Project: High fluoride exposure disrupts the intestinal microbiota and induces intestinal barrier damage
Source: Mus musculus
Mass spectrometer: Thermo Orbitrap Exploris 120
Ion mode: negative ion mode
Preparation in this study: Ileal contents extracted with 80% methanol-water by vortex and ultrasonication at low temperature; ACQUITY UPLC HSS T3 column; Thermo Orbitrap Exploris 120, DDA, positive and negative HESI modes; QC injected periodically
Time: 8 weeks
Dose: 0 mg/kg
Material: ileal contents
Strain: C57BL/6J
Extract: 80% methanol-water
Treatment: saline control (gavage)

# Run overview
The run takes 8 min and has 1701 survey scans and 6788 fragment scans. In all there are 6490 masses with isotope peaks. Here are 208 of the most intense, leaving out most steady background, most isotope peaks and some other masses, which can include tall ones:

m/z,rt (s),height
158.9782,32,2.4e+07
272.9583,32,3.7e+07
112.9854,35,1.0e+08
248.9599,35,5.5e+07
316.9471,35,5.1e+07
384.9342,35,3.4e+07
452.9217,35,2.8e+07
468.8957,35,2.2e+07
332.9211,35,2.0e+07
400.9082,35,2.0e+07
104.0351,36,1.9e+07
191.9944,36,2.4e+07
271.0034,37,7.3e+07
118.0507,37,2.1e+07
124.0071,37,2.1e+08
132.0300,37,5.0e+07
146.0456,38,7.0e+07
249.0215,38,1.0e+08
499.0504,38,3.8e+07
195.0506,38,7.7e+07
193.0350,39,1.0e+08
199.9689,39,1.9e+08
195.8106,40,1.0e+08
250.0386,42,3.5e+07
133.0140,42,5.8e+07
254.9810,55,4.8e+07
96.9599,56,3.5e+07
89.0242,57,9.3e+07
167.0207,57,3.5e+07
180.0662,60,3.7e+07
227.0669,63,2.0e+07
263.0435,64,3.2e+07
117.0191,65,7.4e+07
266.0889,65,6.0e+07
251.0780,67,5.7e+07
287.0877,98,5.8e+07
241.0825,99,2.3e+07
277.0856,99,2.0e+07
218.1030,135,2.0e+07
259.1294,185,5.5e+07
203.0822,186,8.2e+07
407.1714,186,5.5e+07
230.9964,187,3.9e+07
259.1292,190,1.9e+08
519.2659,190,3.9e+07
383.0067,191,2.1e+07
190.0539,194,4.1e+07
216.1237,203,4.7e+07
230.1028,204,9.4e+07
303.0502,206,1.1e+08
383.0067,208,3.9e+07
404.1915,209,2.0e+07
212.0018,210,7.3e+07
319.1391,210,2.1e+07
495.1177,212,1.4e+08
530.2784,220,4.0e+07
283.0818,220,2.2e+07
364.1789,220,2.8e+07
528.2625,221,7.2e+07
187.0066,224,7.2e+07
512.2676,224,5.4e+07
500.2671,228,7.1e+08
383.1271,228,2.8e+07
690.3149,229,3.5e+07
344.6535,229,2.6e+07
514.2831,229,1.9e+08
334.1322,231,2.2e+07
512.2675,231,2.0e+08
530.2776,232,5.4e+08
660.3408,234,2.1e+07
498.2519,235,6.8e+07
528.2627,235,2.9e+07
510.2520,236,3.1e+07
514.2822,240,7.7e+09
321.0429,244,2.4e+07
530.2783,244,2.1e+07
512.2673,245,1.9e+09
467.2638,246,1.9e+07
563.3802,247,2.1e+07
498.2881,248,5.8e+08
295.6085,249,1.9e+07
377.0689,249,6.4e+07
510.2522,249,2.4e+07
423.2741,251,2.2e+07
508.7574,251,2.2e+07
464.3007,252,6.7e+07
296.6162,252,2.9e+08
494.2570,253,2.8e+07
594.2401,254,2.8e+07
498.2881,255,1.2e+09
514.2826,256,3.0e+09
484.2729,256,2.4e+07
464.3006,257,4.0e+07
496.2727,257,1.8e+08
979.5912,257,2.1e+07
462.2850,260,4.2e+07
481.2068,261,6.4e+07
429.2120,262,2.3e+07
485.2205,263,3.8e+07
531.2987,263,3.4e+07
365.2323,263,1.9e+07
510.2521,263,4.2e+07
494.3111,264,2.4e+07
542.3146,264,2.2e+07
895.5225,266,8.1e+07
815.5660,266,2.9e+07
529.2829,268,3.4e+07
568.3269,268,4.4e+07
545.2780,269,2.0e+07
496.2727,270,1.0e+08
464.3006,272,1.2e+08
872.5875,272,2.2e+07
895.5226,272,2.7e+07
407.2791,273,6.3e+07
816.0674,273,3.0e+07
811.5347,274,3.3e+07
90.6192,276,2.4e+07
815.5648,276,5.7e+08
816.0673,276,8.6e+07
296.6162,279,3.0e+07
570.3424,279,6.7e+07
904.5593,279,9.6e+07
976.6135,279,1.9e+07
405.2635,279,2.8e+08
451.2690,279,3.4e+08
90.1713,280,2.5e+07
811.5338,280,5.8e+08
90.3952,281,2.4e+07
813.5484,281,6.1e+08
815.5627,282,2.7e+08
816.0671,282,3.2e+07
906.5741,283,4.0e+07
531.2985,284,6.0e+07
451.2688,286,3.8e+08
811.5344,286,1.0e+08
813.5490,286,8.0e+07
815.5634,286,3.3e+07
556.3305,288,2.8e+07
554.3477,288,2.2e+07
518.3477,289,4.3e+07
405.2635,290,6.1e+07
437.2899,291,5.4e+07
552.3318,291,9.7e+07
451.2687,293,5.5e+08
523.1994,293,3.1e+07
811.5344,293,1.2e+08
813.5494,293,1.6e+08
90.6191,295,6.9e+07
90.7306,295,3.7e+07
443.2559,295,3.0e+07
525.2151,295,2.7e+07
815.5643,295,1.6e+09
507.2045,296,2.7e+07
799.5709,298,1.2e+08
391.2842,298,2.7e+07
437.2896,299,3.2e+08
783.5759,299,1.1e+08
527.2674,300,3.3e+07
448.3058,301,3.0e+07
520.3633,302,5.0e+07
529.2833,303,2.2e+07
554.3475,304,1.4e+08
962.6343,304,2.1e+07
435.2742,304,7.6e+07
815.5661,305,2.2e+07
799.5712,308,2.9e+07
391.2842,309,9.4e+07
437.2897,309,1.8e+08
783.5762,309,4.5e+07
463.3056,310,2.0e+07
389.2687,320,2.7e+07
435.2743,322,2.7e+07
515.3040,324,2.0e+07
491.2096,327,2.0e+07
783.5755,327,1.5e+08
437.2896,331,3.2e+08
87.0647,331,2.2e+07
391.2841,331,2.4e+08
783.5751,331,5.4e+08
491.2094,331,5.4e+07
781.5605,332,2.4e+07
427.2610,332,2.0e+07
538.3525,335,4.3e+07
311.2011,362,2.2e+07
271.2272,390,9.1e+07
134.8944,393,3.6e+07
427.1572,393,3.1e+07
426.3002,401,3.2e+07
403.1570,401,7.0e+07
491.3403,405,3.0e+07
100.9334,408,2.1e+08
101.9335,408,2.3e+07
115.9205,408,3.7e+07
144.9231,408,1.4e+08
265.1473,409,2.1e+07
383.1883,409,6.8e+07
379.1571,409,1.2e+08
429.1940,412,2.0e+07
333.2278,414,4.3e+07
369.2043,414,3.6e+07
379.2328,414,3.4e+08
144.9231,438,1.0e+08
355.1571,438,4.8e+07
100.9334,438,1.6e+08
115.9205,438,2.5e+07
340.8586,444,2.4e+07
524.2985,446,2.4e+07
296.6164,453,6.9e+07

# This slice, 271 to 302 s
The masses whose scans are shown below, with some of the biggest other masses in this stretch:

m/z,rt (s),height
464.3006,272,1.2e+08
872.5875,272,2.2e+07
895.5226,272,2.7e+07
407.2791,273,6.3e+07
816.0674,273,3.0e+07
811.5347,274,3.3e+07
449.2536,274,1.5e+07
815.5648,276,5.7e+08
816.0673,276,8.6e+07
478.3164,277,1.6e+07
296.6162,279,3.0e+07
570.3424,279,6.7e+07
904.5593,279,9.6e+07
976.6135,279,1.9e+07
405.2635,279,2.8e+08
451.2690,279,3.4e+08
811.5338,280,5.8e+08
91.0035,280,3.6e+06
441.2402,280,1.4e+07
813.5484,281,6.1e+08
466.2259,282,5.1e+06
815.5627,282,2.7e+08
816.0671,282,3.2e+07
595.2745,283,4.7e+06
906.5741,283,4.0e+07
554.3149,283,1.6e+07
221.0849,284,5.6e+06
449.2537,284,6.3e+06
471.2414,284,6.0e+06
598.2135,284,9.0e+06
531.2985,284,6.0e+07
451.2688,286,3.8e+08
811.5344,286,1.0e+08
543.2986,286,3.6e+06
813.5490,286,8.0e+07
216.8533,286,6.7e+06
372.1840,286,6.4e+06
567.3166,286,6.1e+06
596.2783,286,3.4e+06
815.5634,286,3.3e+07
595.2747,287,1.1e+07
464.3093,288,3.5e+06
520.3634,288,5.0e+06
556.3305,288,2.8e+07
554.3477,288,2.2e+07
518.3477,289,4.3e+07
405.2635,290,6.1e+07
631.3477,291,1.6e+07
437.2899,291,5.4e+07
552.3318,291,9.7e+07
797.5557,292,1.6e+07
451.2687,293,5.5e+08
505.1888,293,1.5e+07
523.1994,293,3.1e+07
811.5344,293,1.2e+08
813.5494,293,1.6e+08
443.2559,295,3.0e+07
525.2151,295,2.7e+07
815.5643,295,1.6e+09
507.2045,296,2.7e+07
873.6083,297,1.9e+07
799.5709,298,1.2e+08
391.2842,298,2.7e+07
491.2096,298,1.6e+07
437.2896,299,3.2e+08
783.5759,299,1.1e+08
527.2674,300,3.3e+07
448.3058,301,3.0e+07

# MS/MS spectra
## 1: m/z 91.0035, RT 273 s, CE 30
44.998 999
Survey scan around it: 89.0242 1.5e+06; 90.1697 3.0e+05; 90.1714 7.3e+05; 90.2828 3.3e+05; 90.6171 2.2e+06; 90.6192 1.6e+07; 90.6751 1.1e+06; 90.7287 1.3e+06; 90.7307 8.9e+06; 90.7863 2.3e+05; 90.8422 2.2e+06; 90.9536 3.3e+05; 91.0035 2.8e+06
The ion is C2H3O4-. This scan alone may not settle the call. The spectrum may be mixed.
Peak formulas, by exact mass: 44.998 CHO2- (loss of CH2O2)

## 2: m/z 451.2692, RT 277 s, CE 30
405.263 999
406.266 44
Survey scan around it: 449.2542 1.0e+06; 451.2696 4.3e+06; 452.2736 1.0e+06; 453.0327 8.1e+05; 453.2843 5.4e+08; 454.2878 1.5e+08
The ion is C25H39O7-. Likely class: Steroids and steroid derivatives.
Peak formulas, by exact mass: 405.263 C24H37O5- (loss of CH2O2)

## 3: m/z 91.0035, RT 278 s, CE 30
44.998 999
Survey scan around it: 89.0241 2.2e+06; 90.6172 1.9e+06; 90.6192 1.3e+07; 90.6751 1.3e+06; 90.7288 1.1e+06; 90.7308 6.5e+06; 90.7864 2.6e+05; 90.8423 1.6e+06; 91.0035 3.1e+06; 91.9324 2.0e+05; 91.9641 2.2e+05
Tentative composition C2H3O4-. This scan alone may not settle the call. The spectrum may be mixed.
Peak formulas, by exact mass: 44.998 CHO2- (loss of CH2O2)

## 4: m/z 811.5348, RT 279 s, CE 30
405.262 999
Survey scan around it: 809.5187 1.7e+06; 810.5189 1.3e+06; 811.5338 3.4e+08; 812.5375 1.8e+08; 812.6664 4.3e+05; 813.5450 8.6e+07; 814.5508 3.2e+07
Elutes with scan 2, and together they fit one molecule, C24H38O5, as [M+HCOO]- there and [2M-H]- here. The ion is then C48H75O10-.

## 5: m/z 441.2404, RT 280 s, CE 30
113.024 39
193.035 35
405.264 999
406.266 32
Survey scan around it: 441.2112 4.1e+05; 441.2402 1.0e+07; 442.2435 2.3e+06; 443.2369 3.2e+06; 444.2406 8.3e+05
Comes out with scan 2, and together they fit one molecule, C24H38O5, as [M+HCOO]- there and [M+Cl]- here. So this ion is probably C24H38ClO5-.
Peak formulas, by exact mass: 405.264 C24H37O5- (loss of HCl)
Chance of each structure for C24H38O5 [M+Cl]-: 3-Dehydrocholic acid, CC(CCC(=O)O)C1CCC2C3C(O)CC4CC(=O)CCC4(C)C3CC(O)C12C 0.20; other 0.80

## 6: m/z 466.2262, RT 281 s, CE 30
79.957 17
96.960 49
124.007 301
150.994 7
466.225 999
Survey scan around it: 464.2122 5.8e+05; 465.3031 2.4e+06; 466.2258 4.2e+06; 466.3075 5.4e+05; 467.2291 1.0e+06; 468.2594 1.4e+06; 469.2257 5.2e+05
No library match. Ranked ion formulas (unconfirmed): C24H36NO6S-, score 0.56. If right, neutral C24H37NO6S, [M-H]-. If C24H36NO6S-: peaks explained: 124.007 C2H6NO3S-, 96.960 HO4S-.

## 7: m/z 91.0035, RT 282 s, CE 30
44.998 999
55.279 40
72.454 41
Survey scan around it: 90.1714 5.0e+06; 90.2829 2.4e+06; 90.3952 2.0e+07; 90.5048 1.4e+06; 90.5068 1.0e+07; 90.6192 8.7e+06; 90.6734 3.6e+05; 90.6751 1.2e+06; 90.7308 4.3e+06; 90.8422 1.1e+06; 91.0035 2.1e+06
The ion is C2H3O4-. This scan alone may not settle the call. The spectrum may be mixed.
Peak formulas, by exact mass: 44.998 CHO2- (loss of CH2O2)

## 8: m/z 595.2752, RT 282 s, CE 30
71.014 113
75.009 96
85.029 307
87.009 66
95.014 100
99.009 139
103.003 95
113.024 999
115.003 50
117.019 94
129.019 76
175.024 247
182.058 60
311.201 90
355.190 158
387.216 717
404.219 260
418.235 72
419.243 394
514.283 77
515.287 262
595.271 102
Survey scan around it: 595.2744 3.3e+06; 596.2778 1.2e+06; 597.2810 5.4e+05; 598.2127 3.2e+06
C30H43O12-; most likely C30H44O12 as [M-H]-. No structure assigned.
Peak formulas, by exact mass: 71.014 C3H3O2-; 75.009 C2H3O3-; 85.029 C4H5O2-; 87.009 C3H3O3-; 95.014 C5H3O2-; 99.009 C4H3O3-; 103.003 C3H3O4-; 113.024 C5H5O3-; 115.003 C4H3O4-; 117.019 C4H5O4-; 129.019 C5H5O4-; 175.024 C6H7O6-; 311.201 C21H27O2-; 355.190 C22H27O4-; 387.216 C23H31O5-; 404.219 C23H32O6-•; 419.243 C24H35O6-; 595.271 C30H43O12- (precursor)

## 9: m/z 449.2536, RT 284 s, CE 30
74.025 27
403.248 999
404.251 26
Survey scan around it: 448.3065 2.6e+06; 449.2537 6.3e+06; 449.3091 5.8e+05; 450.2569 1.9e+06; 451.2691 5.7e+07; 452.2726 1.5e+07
The ion is C25H37O7-. Likely class: Steroids and steroid derivatives.
Peak formulas, by exact mass: 403.248 C24H35O5- (loss of CH2O2)

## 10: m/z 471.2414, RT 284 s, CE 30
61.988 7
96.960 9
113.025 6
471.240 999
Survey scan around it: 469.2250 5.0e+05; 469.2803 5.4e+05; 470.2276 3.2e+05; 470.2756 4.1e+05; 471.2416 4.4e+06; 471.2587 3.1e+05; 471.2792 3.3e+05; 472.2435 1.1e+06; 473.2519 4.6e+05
The ion is C24H39O7S-. Likely class: Steroids and steroid derivatives. This scan alone may not settle the call.
Peak formulas, by exact mass: 96.960 HO4S-; 113.025 C5H5O3-; 471.240 C24H39O7S- (precursor)

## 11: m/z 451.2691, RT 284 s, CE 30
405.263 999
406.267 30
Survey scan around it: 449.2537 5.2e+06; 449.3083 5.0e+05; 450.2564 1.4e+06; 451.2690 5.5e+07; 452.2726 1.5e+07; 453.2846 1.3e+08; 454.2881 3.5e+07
The ion is C25H39O7-. Likely class: Steroids and steroid derivatives.
Peak formulas, by exact mass: 405.263 C24H37O5- (loss of CH2O2)

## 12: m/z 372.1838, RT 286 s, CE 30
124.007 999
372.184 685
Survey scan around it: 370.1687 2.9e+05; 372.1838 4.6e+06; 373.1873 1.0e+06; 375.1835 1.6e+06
Tentative composition C18H30NO5S-. This scan alone may not settle the call.
Peak formulas, by exact mass: 124.007 C2H6NO3S-; 372.184 C18H30NO5S- (precursor)

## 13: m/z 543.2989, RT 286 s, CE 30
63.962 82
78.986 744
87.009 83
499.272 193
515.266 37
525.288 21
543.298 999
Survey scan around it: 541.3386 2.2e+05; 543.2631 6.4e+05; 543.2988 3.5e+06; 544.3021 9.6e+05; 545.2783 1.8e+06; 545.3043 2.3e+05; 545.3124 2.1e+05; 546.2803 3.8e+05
Ion C28H47O8S-; neutral C28H48O8S, RDBE 5; structure open.
Peak formulas, by exact mass: 78.986 CH3O2S-; 87.009 C3H3O3-; 499.272 C26H43O7S- (loss of C2H4O); 515.266 C26H43O8S- (loss of C2H4); 543.298 C28H47O8S- (precursor)

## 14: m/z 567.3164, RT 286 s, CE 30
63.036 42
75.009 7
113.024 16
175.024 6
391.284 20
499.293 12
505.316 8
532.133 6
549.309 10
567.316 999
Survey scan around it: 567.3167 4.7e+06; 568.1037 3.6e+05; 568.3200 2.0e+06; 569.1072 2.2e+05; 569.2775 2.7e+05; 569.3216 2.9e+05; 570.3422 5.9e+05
The ion is C30H47O10-.

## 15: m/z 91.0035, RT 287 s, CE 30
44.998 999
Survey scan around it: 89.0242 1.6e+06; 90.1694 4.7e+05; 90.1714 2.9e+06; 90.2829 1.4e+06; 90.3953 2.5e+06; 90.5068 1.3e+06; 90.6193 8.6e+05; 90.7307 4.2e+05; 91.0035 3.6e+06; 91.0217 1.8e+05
The ion is C2H3O4-. This scan alone may not settle the call. The spectrum may be mixed.
Peak formulas, by exact mass: 44.998 CHO2- (loss of CH2O2)

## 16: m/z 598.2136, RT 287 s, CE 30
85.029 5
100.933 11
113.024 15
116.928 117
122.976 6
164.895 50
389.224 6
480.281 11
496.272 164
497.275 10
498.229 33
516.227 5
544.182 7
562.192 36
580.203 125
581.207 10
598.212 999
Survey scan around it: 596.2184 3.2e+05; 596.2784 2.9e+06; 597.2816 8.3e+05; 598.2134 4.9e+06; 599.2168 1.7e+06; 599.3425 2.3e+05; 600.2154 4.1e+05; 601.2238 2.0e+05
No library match. No confident formula. Precursor loses H2O to 580.203, 2 H2O to 562.192.

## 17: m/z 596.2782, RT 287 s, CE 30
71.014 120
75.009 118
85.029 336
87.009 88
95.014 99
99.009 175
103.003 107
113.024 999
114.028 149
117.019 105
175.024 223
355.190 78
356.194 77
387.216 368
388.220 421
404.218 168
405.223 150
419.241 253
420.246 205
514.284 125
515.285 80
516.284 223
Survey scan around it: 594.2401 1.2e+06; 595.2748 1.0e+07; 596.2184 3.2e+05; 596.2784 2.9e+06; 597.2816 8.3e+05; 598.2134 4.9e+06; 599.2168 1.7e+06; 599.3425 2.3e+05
C30H43O12-; most likely C30H44O12 as [M-H]-. No structure assigned. What was isolated is the M+1 isotope of that ion.

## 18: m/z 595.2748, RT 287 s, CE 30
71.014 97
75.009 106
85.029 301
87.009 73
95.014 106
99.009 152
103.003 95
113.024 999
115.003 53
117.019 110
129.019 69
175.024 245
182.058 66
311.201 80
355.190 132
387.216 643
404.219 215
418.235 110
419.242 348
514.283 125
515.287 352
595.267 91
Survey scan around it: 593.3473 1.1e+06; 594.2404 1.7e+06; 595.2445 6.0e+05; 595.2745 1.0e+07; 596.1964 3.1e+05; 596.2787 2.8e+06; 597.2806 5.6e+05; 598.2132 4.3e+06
C30H43O12-; most likely C30H44O12 as [M-H]-. No structure assigned.
Peak formulas, by exact mass: 71.014 C3H3O2-; 75.009 C2H3O3-; 85.029 C4H5O2-; 87.009 C3H3O3-; 95.014 C5H3O2-; 99.009 C4H3O3-; 103.003 C3H3O4-; 113.024 C5H5O3-; 115.003 C4H3O4-; 117.019 C4H5O4-; 129.019 C5H5O4-; 175.024 C6H7O6-; 311.201 C21H27O2-; 355.190 C22H27O4-; 387.216 C23H31O5-; 404.219 C23H32O6-•; 418.235 C24H34O6-•; 419.242 C24H35O6-

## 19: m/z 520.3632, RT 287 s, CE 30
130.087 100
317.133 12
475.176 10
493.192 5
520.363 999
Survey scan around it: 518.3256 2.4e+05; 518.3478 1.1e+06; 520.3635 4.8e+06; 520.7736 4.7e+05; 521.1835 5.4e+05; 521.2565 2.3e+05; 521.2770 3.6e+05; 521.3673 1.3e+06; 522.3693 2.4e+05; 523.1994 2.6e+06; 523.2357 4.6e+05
C30H50NO6-; most likely C30H51NO6 as [M-H]-. No structure assigned. Likely class: Steroids and steroid derivatives.
Peak formulas, by exact mass: 130.087 C6H12NO2-; 520.363 C30H50NO6- (precursor)
Chance of each structure for C30H51NO6 [M-H]-: Leucocholic acid, CC(C)CC(NC(=O)CCC(C)C1CCC2C3C(O)CC4CC(O)CCC4(C)C3CC(O)C12C)C(=O)O 0.18; CC(C)CC(NC(=O)CCC(C)C1CCC2C3C(O)C(O)C4CC(O)CCC4(C)C3CCC12C)C(=O)O (in silico) 0.04; CC(CCC(=O)NCCCCCC(=O)O)C1CCC2C3C(O)CC4CC(O)CCC4(C)C3CC(O)C12C 0.03; Ile-CA, CCC(C)C(NC(=O)CCC(C)C1CCC2C3C(O)CC4CC(O)CCC4(C)C3CC(O)C12C)C(=O)O 0.03; other 0.72

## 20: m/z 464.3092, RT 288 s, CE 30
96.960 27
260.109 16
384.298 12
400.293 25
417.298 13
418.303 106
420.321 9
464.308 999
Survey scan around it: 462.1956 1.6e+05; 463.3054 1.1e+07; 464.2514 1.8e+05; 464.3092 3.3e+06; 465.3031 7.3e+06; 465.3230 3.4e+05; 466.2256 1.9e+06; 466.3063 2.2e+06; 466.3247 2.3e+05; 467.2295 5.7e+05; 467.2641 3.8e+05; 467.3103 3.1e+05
Tentative composition C27H43O6-. What was isolated is the M+1 isotope of that ion.

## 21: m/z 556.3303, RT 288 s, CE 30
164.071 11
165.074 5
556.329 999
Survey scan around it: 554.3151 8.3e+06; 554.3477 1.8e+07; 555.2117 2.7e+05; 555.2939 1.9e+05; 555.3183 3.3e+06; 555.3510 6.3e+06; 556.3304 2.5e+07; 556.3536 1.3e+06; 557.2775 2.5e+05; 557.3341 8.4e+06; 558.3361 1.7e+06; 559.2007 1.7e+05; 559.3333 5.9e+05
The ion is C29H50NO7S-. This ion alone may not settle the call.
Peak formulas, by exact mass: 164.071 C9H10NO2-; 556.329 C29H50NO7S- (precursor)

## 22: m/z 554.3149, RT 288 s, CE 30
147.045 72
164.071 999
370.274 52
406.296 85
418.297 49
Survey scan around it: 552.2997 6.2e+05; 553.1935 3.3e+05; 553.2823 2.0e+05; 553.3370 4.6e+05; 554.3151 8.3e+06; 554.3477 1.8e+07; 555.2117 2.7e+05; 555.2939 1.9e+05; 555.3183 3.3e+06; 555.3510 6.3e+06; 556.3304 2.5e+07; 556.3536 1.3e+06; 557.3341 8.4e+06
Tentative composition C29H48NO7S-. This ion alone may not settle the call. The spectrum may be mixed.
Peak formulas, by exact mass: 147.045 C9H7O2-; 164.071 C9H10NO2-; 370.274 C24H36NO2-; 406.296 C24H40NO4-

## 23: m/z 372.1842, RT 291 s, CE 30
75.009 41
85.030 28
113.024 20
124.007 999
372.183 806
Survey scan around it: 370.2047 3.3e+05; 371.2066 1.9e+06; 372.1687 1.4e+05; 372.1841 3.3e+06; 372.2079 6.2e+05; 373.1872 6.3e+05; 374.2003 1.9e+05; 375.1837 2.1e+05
Tentative composition C18H30NO5S-. This scan alone may not settle the call.
Peak formulas, by exact mass: 75.009 C2H3O3-; 124.007 C2H6NO3S-; 372.183 C18H30NO5S- (precursor)

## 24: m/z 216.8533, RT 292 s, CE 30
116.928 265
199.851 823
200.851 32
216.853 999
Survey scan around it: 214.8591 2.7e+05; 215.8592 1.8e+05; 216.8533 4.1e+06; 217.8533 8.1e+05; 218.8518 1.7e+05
Reads as inorganic or metal-containing ion.

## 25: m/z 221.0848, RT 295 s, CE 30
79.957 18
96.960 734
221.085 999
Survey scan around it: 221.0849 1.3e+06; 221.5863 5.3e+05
C9H17O4S-; most likely C9H18O4S as [M-H]-. No structure assigned. Likely class: Organic sulfuric acids and derivatives.
Peak formulas, by exact mass: 96.960 HO4S-; 221.085 C9H17O4S- (precursor)

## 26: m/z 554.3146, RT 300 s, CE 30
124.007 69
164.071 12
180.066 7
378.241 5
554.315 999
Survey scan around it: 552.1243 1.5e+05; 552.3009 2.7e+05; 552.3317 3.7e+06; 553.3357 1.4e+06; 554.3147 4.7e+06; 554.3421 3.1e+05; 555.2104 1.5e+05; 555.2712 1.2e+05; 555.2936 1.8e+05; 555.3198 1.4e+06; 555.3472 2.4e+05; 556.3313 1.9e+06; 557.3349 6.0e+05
C29H48NO7S-; most likely C29H49NO7S as [M-H]-. No structure assigned. This scan alone may not settle the call.
Peak formulas, by exact mass: 124.007 C2H6NO3S-; 164.071 C9H10NO2-; 180.066 C9H10NO3-; 554.315 C29H48NO7S- (precursor)

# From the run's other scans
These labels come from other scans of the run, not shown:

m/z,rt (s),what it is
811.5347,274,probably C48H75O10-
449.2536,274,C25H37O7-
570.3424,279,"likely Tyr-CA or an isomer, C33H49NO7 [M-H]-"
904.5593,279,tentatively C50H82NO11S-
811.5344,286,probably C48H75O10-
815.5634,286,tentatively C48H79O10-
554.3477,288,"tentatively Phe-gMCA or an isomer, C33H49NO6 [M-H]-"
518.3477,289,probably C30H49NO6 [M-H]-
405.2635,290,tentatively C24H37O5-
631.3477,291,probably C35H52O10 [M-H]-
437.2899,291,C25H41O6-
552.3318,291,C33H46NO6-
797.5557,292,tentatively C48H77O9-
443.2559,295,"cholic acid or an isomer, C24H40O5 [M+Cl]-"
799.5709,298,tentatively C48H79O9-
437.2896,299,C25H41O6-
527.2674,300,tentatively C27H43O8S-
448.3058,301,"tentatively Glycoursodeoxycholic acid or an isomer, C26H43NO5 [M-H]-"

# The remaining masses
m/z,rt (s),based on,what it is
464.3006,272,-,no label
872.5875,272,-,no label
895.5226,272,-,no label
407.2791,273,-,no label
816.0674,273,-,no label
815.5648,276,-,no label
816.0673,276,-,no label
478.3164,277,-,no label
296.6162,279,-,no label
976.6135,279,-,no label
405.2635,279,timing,probably [M-H]- of the molecule that gives 441.2402 (C24H38O5)
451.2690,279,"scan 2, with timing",probably [M+HCOO]- of the molecule that gives 441.2402 (C24H38O5)
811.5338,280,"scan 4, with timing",probably [2M-H]- of the molecule that gives 441.2402 (C24H38O5)
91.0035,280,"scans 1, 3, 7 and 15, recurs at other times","probably C2H3O4- (the spectrum may be mixed) (perhaps background, or a peak's tail)"
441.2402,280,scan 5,probably C24H38O5 [M+Cl]-
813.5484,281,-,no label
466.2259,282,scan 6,no label
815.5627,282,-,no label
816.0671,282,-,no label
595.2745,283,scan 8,probably C30H44O12 [M-H]-
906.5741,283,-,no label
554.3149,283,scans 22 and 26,probably C29H49NO7S [M-H]-
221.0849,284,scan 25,probably C9H18O4S [M-H]-
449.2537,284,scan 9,C25H37O7-
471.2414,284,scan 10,probably C24H39O7S-
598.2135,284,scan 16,no label
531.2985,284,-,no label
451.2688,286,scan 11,C25H39O7-
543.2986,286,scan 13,C28H47O8S-
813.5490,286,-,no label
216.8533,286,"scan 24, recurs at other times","probably an inorganic or metal-containing ion (perhaps background, or a peak's tail)"
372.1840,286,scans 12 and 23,tentatively C18H30NO5S-
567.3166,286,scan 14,probably C30H47O10-
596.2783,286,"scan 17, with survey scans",probably an isotope peak of 595.2747
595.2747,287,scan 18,probably C30H44O12 [M-H]-
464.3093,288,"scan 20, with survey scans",probably an isotope peak of 463.3054
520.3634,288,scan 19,probably C30H51NO6 [M-H]-
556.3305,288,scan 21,probably C29H50NO7S-
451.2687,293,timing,probably [M+HCOO]- of the molecule that gives 405.2635 (tentatively C24H38O5)
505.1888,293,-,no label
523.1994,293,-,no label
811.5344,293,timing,probably [2M-H]- of the molecule that gives 405.2635 (tentatively C24H38O5)
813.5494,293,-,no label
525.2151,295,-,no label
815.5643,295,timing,probably [2M-H]- of the molecule that gives 443.2559 (cholic acid or an isomer)
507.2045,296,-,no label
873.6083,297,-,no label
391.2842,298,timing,probably [M-H]- of the molecule that gives 437.2896 (C24H40O4)
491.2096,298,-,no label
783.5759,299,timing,probably [2M-H]- of the molecule that gives 437.2896 (C24H40O4)

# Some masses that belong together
- At 280 s, 4 masses probably come from one molecule, C24H38O5: 441.2402 [M+Cl]-, 405.2635 [M-H]-, 451.2690 [M+HCOO]- and 811.5338 [2M-H]-.
- At 290 s, 3 masses probably come from one molecule, C24H38O5: 405.2635 [M-H]-, 451.2687 [M+HCOO]- and 811.5344 [2M-H]-.
- At 295 s, 2 masses probably come from one molecule, cholic acid or an isomer (C24H40O5): 443.2559 [M+Cl]- and 815.5643 [2M-H]-.
- At 299 s, 3 masses probably come from one molecule, C24H40O4: 437.2896 [M+HCOO]-, 391.2842 [M-H]- and 783.5759 [2M-H]-.